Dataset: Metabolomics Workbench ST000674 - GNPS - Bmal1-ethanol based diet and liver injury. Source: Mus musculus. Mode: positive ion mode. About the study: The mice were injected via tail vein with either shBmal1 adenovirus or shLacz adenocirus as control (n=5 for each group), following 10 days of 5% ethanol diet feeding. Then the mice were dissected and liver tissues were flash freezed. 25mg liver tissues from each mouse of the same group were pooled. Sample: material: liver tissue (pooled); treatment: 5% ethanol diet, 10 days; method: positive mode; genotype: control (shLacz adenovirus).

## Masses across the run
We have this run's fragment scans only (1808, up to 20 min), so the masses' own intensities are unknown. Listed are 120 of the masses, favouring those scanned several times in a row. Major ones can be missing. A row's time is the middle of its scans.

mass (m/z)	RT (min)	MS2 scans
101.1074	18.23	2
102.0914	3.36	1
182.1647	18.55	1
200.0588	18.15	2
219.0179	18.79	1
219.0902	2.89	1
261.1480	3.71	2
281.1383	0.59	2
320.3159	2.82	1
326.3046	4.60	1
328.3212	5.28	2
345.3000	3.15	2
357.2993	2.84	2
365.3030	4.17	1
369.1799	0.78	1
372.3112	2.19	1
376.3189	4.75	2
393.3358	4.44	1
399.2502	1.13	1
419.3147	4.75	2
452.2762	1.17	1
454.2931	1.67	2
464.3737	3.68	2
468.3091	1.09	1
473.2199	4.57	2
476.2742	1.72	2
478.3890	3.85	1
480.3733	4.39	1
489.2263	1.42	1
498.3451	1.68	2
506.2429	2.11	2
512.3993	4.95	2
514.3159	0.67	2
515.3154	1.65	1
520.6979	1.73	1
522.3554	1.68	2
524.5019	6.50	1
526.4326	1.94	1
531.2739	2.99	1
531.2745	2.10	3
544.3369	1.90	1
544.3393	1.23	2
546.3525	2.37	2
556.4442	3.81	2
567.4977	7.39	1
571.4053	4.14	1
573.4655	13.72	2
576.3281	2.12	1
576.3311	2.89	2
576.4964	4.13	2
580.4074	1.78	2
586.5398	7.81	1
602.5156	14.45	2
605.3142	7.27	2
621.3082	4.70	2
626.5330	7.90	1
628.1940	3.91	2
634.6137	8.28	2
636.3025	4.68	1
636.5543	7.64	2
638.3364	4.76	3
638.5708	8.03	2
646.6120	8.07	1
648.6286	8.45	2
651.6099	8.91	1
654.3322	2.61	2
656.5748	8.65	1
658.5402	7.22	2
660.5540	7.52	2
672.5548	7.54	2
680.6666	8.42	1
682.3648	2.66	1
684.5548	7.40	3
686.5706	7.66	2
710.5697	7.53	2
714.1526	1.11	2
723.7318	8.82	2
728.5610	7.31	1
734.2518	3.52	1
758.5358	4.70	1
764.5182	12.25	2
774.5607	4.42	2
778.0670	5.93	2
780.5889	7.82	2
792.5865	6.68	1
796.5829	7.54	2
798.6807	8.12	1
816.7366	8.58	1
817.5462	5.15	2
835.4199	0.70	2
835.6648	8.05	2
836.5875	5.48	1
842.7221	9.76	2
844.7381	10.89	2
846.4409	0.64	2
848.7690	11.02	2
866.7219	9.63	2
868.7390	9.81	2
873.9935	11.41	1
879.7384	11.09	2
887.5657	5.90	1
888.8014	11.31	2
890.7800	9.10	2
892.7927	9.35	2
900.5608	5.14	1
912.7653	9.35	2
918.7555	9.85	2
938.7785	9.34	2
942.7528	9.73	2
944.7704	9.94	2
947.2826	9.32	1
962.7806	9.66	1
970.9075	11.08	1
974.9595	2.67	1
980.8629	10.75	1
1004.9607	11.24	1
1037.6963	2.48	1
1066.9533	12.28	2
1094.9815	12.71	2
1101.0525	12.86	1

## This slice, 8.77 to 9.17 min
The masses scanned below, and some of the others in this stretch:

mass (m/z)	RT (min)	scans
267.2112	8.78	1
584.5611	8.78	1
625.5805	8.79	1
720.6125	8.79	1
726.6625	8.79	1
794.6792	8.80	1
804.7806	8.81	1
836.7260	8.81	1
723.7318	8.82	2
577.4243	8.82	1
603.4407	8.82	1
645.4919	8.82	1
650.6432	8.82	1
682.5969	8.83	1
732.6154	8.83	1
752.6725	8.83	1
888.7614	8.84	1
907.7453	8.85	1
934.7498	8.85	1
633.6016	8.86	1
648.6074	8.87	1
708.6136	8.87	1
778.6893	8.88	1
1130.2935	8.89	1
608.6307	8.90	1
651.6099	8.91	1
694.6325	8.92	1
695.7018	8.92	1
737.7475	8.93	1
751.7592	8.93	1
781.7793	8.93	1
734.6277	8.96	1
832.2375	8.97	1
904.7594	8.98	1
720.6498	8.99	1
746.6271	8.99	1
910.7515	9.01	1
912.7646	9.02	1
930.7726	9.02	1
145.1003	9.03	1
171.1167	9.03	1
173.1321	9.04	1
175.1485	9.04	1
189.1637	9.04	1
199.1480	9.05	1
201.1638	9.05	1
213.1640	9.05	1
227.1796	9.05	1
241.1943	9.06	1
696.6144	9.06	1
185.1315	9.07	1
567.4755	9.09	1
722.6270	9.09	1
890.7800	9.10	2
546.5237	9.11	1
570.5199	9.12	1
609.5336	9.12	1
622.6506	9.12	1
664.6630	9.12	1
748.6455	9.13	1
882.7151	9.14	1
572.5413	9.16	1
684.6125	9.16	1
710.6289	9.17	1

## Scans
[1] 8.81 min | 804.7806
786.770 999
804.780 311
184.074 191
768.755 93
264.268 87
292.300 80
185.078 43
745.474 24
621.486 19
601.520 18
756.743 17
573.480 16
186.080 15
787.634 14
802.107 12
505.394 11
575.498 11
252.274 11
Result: Likely formula C52H101NO4 ([M+H]+, ion C52H102NO4+).
Annotated peaks:
- 804.780 precursor
- 786.770 C52H100NO3+ loss of H2O
- 292.300 C20H38N+
- 264.268 C18H34N+

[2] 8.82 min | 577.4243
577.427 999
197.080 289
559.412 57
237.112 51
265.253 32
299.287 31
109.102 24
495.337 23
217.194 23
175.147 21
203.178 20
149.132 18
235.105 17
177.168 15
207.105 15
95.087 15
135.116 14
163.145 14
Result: Best ion formula, uncertain: C38H57O4+.
Annotated peaks:
- 577.427 precursor
- 265.253 C18H33O+
- 237.112 C13H17O4+
- 217.194 C16H25+
- 197.080 C10H13O4+
- 149.132 C11H17+
- 109.102 C8H13+

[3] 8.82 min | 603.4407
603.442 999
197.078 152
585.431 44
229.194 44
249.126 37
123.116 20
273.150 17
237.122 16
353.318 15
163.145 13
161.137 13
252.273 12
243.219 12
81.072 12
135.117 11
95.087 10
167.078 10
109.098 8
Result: Precursor loses H2O to 585.431. By mass alone: 135.117 C10H15+. No formula scored well. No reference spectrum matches.

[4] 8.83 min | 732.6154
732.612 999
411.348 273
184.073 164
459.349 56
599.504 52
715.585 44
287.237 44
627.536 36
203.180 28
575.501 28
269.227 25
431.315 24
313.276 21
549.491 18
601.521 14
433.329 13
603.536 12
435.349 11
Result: Lipid: TG 42:4 (C45H78O6, [M+NH4]+).
Annotated peaks:
- 732.612 precursor
- 715.585 C45H79O6+ loss of NH3
- 627.536 C41H71O4+
- 603.536 C39H71O4+
- 601.521 C39H69O4+
- 599.504 C39H67O4+
- 575.501 C37H67O4+
- 549.491 C35H65O4+
- 459.349 C29H47O4+
- 435.349 C27H47O4+
- 431.315 C27H43O4+
- 411.348 C25H47O4+
- 313.276 C19H37O3+
- 287.237 C20H31O+
- 269.227 C20H29+
- 203.180 C15H23+

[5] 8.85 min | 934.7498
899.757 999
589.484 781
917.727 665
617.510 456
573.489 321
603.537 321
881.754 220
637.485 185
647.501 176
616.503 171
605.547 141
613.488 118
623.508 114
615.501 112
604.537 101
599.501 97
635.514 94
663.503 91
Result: Best ion formula, uncertain: C57H101NNaO7+. This ion alone may not settle the call.
Annotated peaks:
- 917.727 C57H98NaO7+ loss of NH3
- 881.754 C56H99NO6+•
- 647.501 C41H68NaO4+
- 623.508 C41H67O4+
- 617.510 C37H70NaO5+
- 613.488 C39H65O5+
- 605.547 C37H74NaO4+

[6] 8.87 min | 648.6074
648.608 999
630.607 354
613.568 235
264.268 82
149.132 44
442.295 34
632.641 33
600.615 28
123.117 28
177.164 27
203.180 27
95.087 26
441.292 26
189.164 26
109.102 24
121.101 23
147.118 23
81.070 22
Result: By mass alone: 149.132 C11H17+, 123.117 C9H15+, 109.102 C8H13+, 81.070 C6H9+. No formula scored well. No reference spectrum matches.

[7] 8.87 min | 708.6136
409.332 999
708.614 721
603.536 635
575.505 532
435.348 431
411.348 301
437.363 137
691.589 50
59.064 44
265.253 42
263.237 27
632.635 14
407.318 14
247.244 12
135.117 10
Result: Lipid: TG 40:2 (C43H78O6, [M+NH4]+).
Annotated peaks:
- 708.614 precursor
- 691.589 C43H79O6+ loss of NH3
- 603.536 C39H71O4+
- 575.505 C37H67O4+
- 437.363 C27H49O4+
- 435.348 C27H47O4+
- 411.348 C25H47O4+
- 409.332 C25H45O4+
- 265.253 C18H33O+

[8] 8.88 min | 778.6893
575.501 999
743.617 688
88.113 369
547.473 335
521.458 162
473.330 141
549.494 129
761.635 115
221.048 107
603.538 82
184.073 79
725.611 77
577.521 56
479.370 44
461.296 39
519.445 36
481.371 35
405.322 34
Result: Best ion formula, uncertain: C48H92NO6+. A better scan would help confirm this.
Annotated peaks:
- 603.538 C39H71O4+
- 577.521 C37H69O4+
- 575.501 C37H67O4+
- 547.473 C35H63O4+
- 521.458 C33H61O4+

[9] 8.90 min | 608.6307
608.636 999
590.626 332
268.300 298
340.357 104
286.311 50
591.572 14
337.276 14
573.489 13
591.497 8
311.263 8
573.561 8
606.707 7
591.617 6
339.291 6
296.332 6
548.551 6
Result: Likely formula C40H81NO2 ([M+H]+, ion C40H82NO2+). Likely class: Fatty Acyls.
Annotated peaks:
- 608.636 precursor
- 590.626 C40H80NO+ loss of H2O
- 340.357 C22H46NO+
- 286.311 C18H40NO+
- 268.300 C18H38N+

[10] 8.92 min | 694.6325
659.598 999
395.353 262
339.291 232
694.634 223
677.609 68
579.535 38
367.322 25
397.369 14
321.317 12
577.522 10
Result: Fragments are those of a diacylglycerol. Mass fits DG 18:1_22:1, C43H80O5, as [M+NH4]+.
Annotated peaks:
- 694.634 precursor
- 677.609 C43H81O5+ loss of NH3
- 659.598 C43H79O4+ loss of H2O + NH3
- 395.353 C25H47O3+
- 339.291 C21H39O3+

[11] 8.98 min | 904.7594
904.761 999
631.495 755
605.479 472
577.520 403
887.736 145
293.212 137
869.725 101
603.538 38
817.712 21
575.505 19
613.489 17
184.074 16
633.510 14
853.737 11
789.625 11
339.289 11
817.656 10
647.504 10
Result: Best ion formula, uncertain: C55H102NO8+.
Annotated peaks:
- 904.761 precursor
- 887.736 C55H99O8+ loss of NH3
- 869.725 C55H97O7+ loss of H2O + NH3
- 631.495 C39H67O6+
- 605.479 C37H65O6+
- 603.538 C39H71O4+
- 577.520 C37H69O4+
- 293.212 C18H29O3+

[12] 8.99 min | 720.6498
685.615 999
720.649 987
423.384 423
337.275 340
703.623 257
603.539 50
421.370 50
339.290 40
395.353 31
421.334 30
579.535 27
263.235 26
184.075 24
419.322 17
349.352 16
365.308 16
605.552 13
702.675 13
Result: Fragments are those of a diacylglycerol. Mass fits DG 18:2_24:1, C45H82O5, as [M+NH4]+. Chain lengths come from the fragments; sn-positions and double-bond positions are open.
Annotated peaks:
- 720.649 precursor
- 703.623 C45H83O5+ loss of NH3
- 685.615 C45H81O4+ loss of H2O + NH3
- 423.384 C27H51O3+
- 421.370 C27H49O3+
- 337.275 C21H37O3+

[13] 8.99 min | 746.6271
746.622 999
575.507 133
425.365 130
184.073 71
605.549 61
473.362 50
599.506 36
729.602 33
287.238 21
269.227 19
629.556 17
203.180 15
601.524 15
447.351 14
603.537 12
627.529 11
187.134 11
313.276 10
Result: [M+NH4]+ of TG 43:4, C46H80O6 (rule-based lipid annotation). Only the total of carbons and double bonds is known.
Annotated peaks:
- 746.622 precursor
- 729.602 C46H81O6+ loss of NH3
- 605.549 C39H73O4+
- 603.537 C39H71O4+
- 601.524 C39H69O4+
- 599.506 C39H67O4+
- 575.507 C37H67O4+
- 473.362 C30H49O4+
- 447.351 C28H47O4+
- 425.365 C26H49O4+
- 287.238 C20H31O+
- 269.227 C20H29+
- 203.180 C15H23+
- 187.134 C10H19O3+

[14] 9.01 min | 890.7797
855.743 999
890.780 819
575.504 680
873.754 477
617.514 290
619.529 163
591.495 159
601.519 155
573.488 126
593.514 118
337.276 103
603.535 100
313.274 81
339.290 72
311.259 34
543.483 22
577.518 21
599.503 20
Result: Best ion formula, uncertain: C55H104NO7+.
Annotated peaks:
- 890.780 precursor
- 873.754 C55H101O7+ loss of NH3
- 855.743 C55H99O6+ loss of H2O + NH3
- 619.529 C39H71O5+
- 617.514 C39H69O5+
- 603.535 C39H71O4+
- 601.519 C39H69O4+
- 593.514 C37H69O5+
- 575.504 C37H67O4+
- 573.488 C37H65O4+
- 339.290 C21H39O3+
- 337.276 C21H37O3+
- 313.274 C19H37O3+

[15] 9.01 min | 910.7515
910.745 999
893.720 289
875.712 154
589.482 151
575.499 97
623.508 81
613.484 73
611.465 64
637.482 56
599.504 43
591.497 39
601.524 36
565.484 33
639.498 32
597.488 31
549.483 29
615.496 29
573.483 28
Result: Likely formula C57H96O7 ([M+NH4]+, ion C57H100NO7+). Likely class: Glycerolipids.
Annotated peaks:
- 910.745 precursor
- 893.720 C57H97O7+ loss of NH3
- 875.712 C57H95O6+ loss of H2O + NH3
- 639.498 C41H67O5+
- 637.482 C41H65O5+
- 623.508 C41H67O4+
- 615.496 C39H67O5+
- 613.484 C39H65O5+
- 611.465 C39H63O5+
- 599.504 C39H67O4+
- 597.488 C39H65O4+
- 591.497 C37H67O5+
- 589.482 C37H65O5+
- 565.484 C35H65O5+

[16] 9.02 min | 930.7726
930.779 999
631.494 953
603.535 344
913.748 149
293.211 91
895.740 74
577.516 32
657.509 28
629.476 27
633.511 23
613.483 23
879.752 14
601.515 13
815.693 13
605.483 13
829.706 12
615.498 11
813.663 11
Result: Best ion formula, uncertain: C57H104NO8+.
Annotated peaks:
- 930.779 precursor
- 913.748 C57H101O8+ loss of NH3
- 895.740 C57H99O7+ loss of H2O + NH3
- 631.494 C39H67O6+
- 603.535 C39H71O4+
- 293.211 C18H29O3+

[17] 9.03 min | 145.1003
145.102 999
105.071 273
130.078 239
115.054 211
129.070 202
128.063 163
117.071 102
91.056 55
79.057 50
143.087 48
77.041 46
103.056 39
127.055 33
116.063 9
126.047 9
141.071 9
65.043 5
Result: The ion is C11H13+.
Annotated peaks:
- 145.102 precursor
- 130.078 C10H10+•
- 129.070 C10H9+ loss of CH4
- 117.071 C9H9+ loss of C2H4
- 115.054 C9H7+ loss of C2H6

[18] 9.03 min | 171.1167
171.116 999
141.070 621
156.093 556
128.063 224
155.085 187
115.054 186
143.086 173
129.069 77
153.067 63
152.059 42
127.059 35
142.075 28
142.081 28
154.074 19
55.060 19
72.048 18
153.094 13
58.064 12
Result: The ion is C13H15+.
Annotated peaks:
- 171.116 precursor
- 156.093 C12H12+•
- 155.085 C12H11+ loss of CH4
- 143.086 C11H11+ loss of C2H4
- 141.070 C11H9+ loss of C2H6
- 128.063 C10H8+•
- 115.054 C9H7+ loss of C4H8

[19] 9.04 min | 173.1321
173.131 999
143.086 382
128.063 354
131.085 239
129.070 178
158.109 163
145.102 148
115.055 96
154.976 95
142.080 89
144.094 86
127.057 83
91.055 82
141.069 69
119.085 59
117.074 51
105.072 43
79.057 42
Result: The ion is C13H17+.
Annotated peaks:
- 173.131 precursor
- 158.109 C12H14+•
- 145.102 C11H13+ loss of C2H4
- 144.094 C11H12+•
- 143.086 C11H11+ loss of C2H6
- 129.070 C10H9+ loss of C3H8
- 119.085 C9H11+ loss of C4H6
- 115.055 C9H7+ loss of C4H10
- 91.055 C7H7+ loss of C6H10

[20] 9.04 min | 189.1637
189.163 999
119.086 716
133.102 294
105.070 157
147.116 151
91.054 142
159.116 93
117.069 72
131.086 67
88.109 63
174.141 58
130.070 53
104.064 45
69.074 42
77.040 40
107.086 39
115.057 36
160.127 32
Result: The ion is C14H21+.
Annotated peaks:
- 189.163 precursor
- 159.116 C12H15+ loss of C2H6
- 133.102 C10H13+ loss of C4H8
- 131.086 C10H11+ loss of C4H10
- 119.086 C9H11+ loss of C5H10
- 117.069 C9H9+ loss of C5H12
- 107.086 C8H11+ loss of C6H10
- 105.070 C8H9+ loss of C6H12
- 91.054 C7H7+ loss of C7H14

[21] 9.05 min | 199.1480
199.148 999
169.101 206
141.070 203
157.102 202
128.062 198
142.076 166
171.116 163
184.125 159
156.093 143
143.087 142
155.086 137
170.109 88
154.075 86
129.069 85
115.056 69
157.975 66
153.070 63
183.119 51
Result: The ion is C15H19+.
Annotated peaks:
- 199.148 precursor
- 184.125 C14H16+•
- 170.109 C13H14+•
- 169.101 C13H13+ loss of C2H6
- 157.102 C12H13+ loss of C3H6
- 156.093 C12H12+•
- 155.086 C12H11+ loss of C3H8
- 143.087 C11H11+ loss of C4H8
- 141.070 C11H9+ loss of C4H10
- 129.069 C10H9+ loss of C5H10
- 128.062 C10H8+•

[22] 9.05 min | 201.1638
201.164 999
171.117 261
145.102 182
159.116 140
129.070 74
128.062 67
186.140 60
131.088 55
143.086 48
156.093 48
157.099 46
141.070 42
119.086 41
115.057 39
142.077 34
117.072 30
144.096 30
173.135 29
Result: The ion is C15H21+.
Annotated peaks:
- 201.164 precursor
- 186.140 C14H18+•
- 171.117 C13H15+ loss of C2H6
- 145.102 C11H13+ loss of C4H8
- 143.086 C11H11+ loss of C4H10
- 129.070 C10H9+ loss of C5H12
- 119.086 C9H11+ loss of C6H10

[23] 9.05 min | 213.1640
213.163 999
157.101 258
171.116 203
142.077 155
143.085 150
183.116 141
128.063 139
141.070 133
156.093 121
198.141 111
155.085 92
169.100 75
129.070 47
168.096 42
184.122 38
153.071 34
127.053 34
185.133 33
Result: The ion is C16H21+.
Annotated peaks:
- 213.163 precursor
- 198.141 C15H18+•
- 185.133 C14H17+ loss of C2H4
- 183.116 C14H15+ loss of C2H6
- 157.101 C12H13+ loss of C4H8
- 156.093 C12H12+•
- 155.085 C12H11+ loss of C4H10
- 143.085 C11H11+ loss of C5H10
- 141.070 C11H9+ loss of C5H12
- 129.070 C10H9+ loss of C6H12
- 128.063 C10H8+•

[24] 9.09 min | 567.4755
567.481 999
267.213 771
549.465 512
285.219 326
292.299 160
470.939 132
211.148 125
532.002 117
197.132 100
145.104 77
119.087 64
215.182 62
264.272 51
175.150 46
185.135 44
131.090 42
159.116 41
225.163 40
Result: Precursor loses H2O to 549.465. By mass alone: 119.087 C9H11+. No formula scored well. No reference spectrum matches.

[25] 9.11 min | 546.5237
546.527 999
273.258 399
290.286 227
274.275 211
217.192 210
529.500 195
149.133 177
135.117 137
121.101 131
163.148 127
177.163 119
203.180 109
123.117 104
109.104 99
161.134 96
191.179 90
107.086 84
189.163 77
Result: The ion is C36H68NO2+.
Annotated peaks:
- 546.527 precursor
- 529.500 C36H65O2+ loss of NH3
- 290.286 C20H36N+
- 274.275 C16H36NO2+
- 273.258 C20H33+
- 203.180 C15H23+
- 191.179 C14H23+
- 163.148 C12H19+
- 161.134 C12H17+
- 149.133 C11H17+
- 135.117 C10H15+
- 123.117 C9H15+
- 121.101 C9H13+
- 107.086 C8H11+

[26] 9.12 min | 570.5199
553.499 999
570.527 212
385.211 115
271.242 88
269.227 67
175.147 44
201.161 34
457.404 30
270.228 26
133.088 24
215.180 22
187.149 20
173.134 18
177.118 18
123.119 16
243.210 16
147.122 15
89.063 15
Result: Candidate ion formulas, none certain: C38H68NO2+, score 0.31. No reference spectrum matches.

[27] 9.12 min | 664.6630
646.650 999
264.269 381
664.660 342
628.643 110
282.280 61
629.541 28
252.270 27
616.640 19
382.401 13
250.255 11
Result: Cer 18:1;O2/25:0, C43H85NO3, [M+H]+; ceramide by its class-specific fragments.
Annotated peaks:
- 664.660 precursor
- 646.650 C43H84NO2+ loss of H2O
- 628.643 C43H82NO+ loss of 2 H2O
- 282.280 C18H36NO+
- 264.269 C18H34N+

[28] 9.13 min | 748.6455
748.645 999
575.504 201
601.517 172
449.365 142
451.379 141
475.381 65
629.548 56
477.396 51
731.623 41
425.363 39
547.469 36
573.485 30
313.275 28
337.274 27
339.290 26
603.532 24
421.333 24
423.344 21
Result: [M+NH4]+ of TG 43:3, C46H82O6 (rule-based lipid annotation).
Annotated peaks:
- 748.645 precursor
- 731.623 C46H83O6+ loss of NH3
- 629.548 C41H73O4+
- 601.517 C39H69O4+
- 575.504 C37H67O4+
- 573.485 C37H65O4+
- 477.396 C30H53O4+
- 475.381 C30H51O4+
- 451.379 C28H51O4+
- 449.365 C28H49O4+
- 425.363 C26H49O4+
- 421.333 C26H45O4+
- 339.290 C21H39O3+
- 337.274 C21H37O3+
- 313.275 C19H37O3+

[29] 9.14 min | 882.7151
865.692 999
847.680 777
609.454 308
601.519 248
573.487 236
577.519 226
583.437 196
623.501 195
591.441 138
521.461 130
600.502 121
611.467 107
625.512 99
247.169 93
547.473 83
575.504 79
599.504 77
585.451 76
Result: The ion is C53H97NNaO7+. This ion alone may not settle the call.
Annotated peaks:
- 865.692 C53H94NaO7+ loss of NH3
- 623.501 C39H68NaO4+
- 611.467 C37H64NaO5+
- 609.454 C37H62NaO5+
- 600.502 C38H66NO4+
- 583.437 C35H60NaO5+
- 521.461 C33H61O4+
- 247.169 C16H23O2+

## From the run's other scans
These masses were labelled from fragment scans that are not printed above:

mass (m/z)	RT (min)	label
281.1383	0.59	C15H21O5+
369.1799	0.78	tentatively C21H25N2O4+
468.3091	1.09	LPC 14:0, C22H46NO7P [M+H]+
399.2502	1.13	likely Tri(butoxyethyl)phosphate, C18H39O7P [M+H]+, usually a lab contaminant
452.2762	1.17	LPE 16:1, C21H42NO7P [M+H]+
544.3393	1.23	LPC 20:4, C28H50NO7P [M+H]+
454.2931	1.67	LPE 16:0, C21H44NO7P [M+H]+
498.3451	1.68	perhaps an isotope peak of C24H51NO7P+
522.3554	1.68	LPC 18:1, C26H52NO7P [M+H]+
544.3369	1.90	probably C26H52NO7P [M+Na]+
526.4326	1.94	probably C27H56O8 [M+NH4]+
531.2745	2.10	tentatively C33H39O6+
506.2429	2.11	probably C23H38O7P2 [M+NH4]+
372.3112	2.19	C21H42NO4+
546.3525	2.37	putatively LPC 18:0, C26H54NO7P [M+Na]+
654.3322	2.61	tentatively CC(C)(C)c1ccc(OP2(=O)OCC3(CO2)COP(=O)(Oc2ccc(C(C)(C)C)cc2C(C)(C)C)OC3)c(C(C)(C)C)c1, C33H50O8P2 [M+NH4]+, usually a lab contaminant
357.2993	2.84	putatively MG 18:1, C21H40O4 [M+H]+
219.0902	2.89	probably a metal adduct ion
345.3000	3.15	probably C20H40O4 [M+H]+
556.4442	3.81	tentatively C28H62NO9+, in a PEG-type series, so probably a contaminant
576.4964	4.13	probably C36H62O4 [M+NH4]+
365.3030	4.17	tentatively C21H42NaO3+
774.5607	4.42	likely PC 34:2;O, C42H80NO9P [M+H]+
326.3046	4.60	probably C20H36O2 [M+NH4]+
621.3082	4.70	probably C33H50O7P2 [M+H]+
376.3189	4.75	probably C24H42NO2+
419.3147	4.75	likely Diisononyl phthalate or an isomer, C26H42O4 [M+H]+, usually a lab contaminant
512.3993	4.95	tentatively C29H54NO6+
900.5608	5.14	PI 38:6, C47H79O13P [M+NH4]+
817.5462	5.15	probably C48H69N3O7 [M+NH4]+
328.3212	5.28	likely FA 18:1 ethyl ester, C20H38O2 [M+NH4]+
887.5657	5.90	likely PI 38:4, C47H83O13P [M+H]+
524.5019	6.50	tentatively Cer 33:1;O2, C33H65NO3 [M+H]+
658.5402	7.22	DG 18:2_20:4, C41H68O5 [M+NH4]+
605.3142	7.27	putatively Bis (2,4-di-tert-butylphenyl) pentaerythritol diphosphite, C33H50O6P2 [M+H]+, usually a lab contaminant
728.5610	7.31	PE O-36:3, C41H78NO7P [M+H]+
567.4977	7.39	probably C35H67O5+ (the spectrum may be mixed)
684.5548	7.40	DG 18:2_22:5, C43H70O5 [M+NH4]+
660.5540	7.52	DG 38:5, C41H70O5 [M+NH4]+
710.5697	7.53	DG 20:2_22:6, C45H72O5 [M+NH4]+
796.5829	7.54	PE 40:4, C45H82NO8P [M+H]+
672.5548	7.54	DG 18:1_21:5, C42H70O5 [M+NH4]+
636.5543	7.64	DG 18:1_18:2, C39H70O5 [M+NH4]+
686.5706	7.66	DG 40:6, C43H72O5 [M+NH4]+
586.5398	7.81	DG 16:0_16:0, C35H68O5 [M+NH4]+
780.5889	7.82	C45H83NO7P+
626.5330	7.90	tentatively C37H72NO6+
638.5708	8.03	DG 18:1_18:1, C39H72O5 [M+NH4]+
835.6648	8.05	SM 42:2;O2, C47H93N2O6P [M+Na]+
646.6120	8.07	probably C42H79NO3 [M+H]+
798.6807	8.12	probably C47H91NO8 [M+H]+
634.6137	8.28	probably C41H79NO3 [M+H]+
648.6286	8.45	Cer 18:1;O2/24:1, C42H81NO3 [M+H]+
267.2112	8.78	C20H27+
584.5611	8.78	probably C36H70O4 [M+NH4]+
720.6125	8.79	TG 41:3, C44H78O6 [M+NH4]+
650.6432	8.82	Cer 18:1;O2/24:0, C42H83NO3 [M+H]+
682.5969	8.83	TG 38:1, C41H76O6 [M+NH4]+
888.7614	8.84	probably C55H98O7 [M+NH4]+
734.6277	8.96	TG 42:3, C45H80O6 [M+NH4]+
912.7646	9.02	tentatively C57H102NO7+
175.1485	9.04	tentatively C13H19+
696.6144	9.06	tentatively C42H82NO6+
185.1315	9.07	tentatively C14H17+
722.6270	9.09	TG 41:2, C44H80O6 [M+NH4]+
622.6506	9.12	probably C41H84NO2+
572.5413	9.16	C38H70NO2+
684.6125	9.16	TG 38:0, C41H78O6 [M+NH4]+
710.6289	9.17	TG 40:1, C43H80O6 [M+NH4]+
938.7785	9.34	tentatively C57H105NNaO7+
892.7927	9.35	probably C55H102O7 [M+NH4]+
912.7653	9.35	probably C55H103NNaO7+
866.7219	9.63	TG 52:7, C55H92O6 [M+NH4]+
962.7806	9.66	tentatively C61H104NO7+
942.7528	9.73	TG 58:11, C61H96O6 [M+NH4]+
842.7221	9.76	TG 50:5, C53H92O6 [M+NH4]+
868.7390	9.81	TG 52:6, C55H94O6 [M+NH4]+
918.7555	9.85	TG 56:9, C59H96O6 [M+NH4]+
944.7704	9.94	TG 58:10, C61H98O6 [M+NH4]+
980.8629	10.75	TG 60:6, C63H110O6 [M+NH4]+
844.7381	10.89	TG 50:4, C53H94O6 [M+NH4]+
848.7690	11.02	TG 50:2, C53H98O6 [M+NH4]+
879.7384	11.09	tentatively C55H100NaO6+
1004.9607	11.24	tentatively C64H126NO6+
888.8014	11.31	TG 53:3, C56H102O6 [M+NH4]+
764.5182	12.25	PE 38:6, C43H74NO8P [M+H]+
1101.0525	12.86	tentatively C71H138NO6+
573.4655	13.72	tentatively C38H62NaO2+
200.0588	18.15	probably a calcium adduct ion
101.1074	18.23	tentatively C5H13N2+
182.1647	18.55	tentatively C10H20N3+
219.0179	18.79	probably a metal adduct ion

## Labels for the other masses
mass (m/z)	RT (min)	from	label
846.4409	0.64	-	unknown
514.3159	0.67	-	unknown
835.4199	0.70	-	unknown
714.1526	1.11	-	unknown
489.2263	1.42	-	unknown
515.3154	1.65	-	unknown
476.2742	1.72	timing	probably [M+Na]+ of the molecule that gives 454.2931 (LPE 16:0)
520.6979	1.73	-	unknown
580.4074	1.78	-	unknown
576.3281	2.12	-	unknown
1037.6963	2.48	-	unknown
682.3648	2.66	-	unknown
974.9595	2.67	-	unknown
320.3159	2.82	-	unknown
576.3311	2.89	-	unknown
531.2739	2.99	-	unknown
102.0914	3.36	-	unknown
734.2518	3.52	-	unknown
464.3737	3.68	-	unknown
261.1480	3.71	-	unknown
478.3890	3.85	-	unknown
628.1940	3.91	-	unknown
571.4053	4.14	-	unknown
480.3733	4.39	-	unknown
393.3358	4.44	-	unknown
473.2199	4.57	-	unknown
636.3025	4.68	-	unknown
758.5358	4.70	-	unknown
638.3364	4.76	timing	probably [M+NH4]+ of the molecule that gives 621.3082 (C33H50O7P2)
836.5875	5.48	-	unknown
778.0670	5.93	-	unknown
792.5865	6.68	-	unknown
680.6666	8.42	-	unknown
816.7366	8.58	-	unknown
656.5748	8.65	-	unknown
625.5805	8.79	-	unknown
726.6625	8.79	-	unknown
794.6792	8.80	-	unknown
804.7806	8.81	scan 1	probably C52H101NO4 [M+H]+
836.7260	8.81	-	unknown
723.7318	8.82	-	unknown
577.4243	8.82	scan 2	tentatively C38H57O4+
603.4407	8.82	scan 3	unknown
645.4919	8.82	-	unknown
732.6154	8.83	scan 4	TG 42:4, C45H78O6 [M+NH4]+
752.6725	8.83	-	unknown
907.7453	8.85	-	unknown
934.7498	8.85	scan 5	tentatively C57H101NNaO7+
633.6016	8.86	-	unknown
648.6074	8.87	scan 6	unknown
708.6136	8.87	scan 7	TG 40:2, C43H78O6 [M+NH4]+
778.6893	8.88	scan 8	tentatively C48H92NO6+
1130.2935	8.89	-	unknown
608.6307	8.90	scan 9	probably C40H81NO2 [M+H]+
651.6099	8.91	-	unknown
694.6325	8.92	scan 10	DG 18:1_22:1, C43H80O5 [M+NH4]+
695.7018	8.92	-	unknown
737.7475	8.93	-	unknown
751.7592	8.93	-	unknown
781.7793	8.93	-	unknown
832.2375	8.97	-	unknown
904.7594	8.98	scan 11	tentatively C55H102NO8+
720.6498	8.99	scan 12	DG 18:2_24:1, C45H82O5 [M+NH4]+
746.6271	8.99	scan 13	TG 43:4, C46H80O6 [M+NH4]+
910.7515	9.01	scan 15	probably C57H96O7 [M+NH4]+
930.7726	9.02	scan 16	tentatively C57H104NO8+
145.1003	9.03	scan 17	C11H13+
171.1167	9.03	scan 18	C13H15+
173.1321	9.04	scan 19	C13H17+
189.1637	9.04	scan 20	C14H21+
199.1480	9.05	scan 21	C15H19+
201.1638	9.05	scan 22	C15H21+
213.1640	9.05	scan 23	C16H21+
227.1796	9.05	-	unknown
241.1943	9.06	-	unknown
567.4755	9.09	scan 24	unknown
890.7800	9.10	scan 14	tentatively C55H104NO7+
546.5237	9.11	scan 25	C36H68NO2+
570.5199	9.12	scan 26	unknown
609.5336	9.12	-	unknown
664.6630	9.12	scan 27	Cer 18:1;O2/25:0, C43H85NO3 [M+H]+
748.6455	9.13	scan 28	TG 43:3, C46H82O6 [M+NH4]+
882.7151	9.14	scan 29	probably C53H97NNaO7+
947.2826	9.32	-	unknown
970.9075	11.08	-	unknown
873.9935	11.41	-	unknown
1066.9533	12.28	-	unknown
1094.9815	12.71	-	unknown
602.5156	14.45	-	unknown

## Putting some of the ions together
- At 1.67 min, 2 masses probably come from one molecule, LPE 16:0 (C21H44NO7P): 454.2931 [M+H]+ and 476.2742 [M+Na]+.
- At 4.70 min, 2 masses probably come from one molecule, C33H50O7P2: 621.3082 [M+H]+ and 638.3364 [M+NH4]+.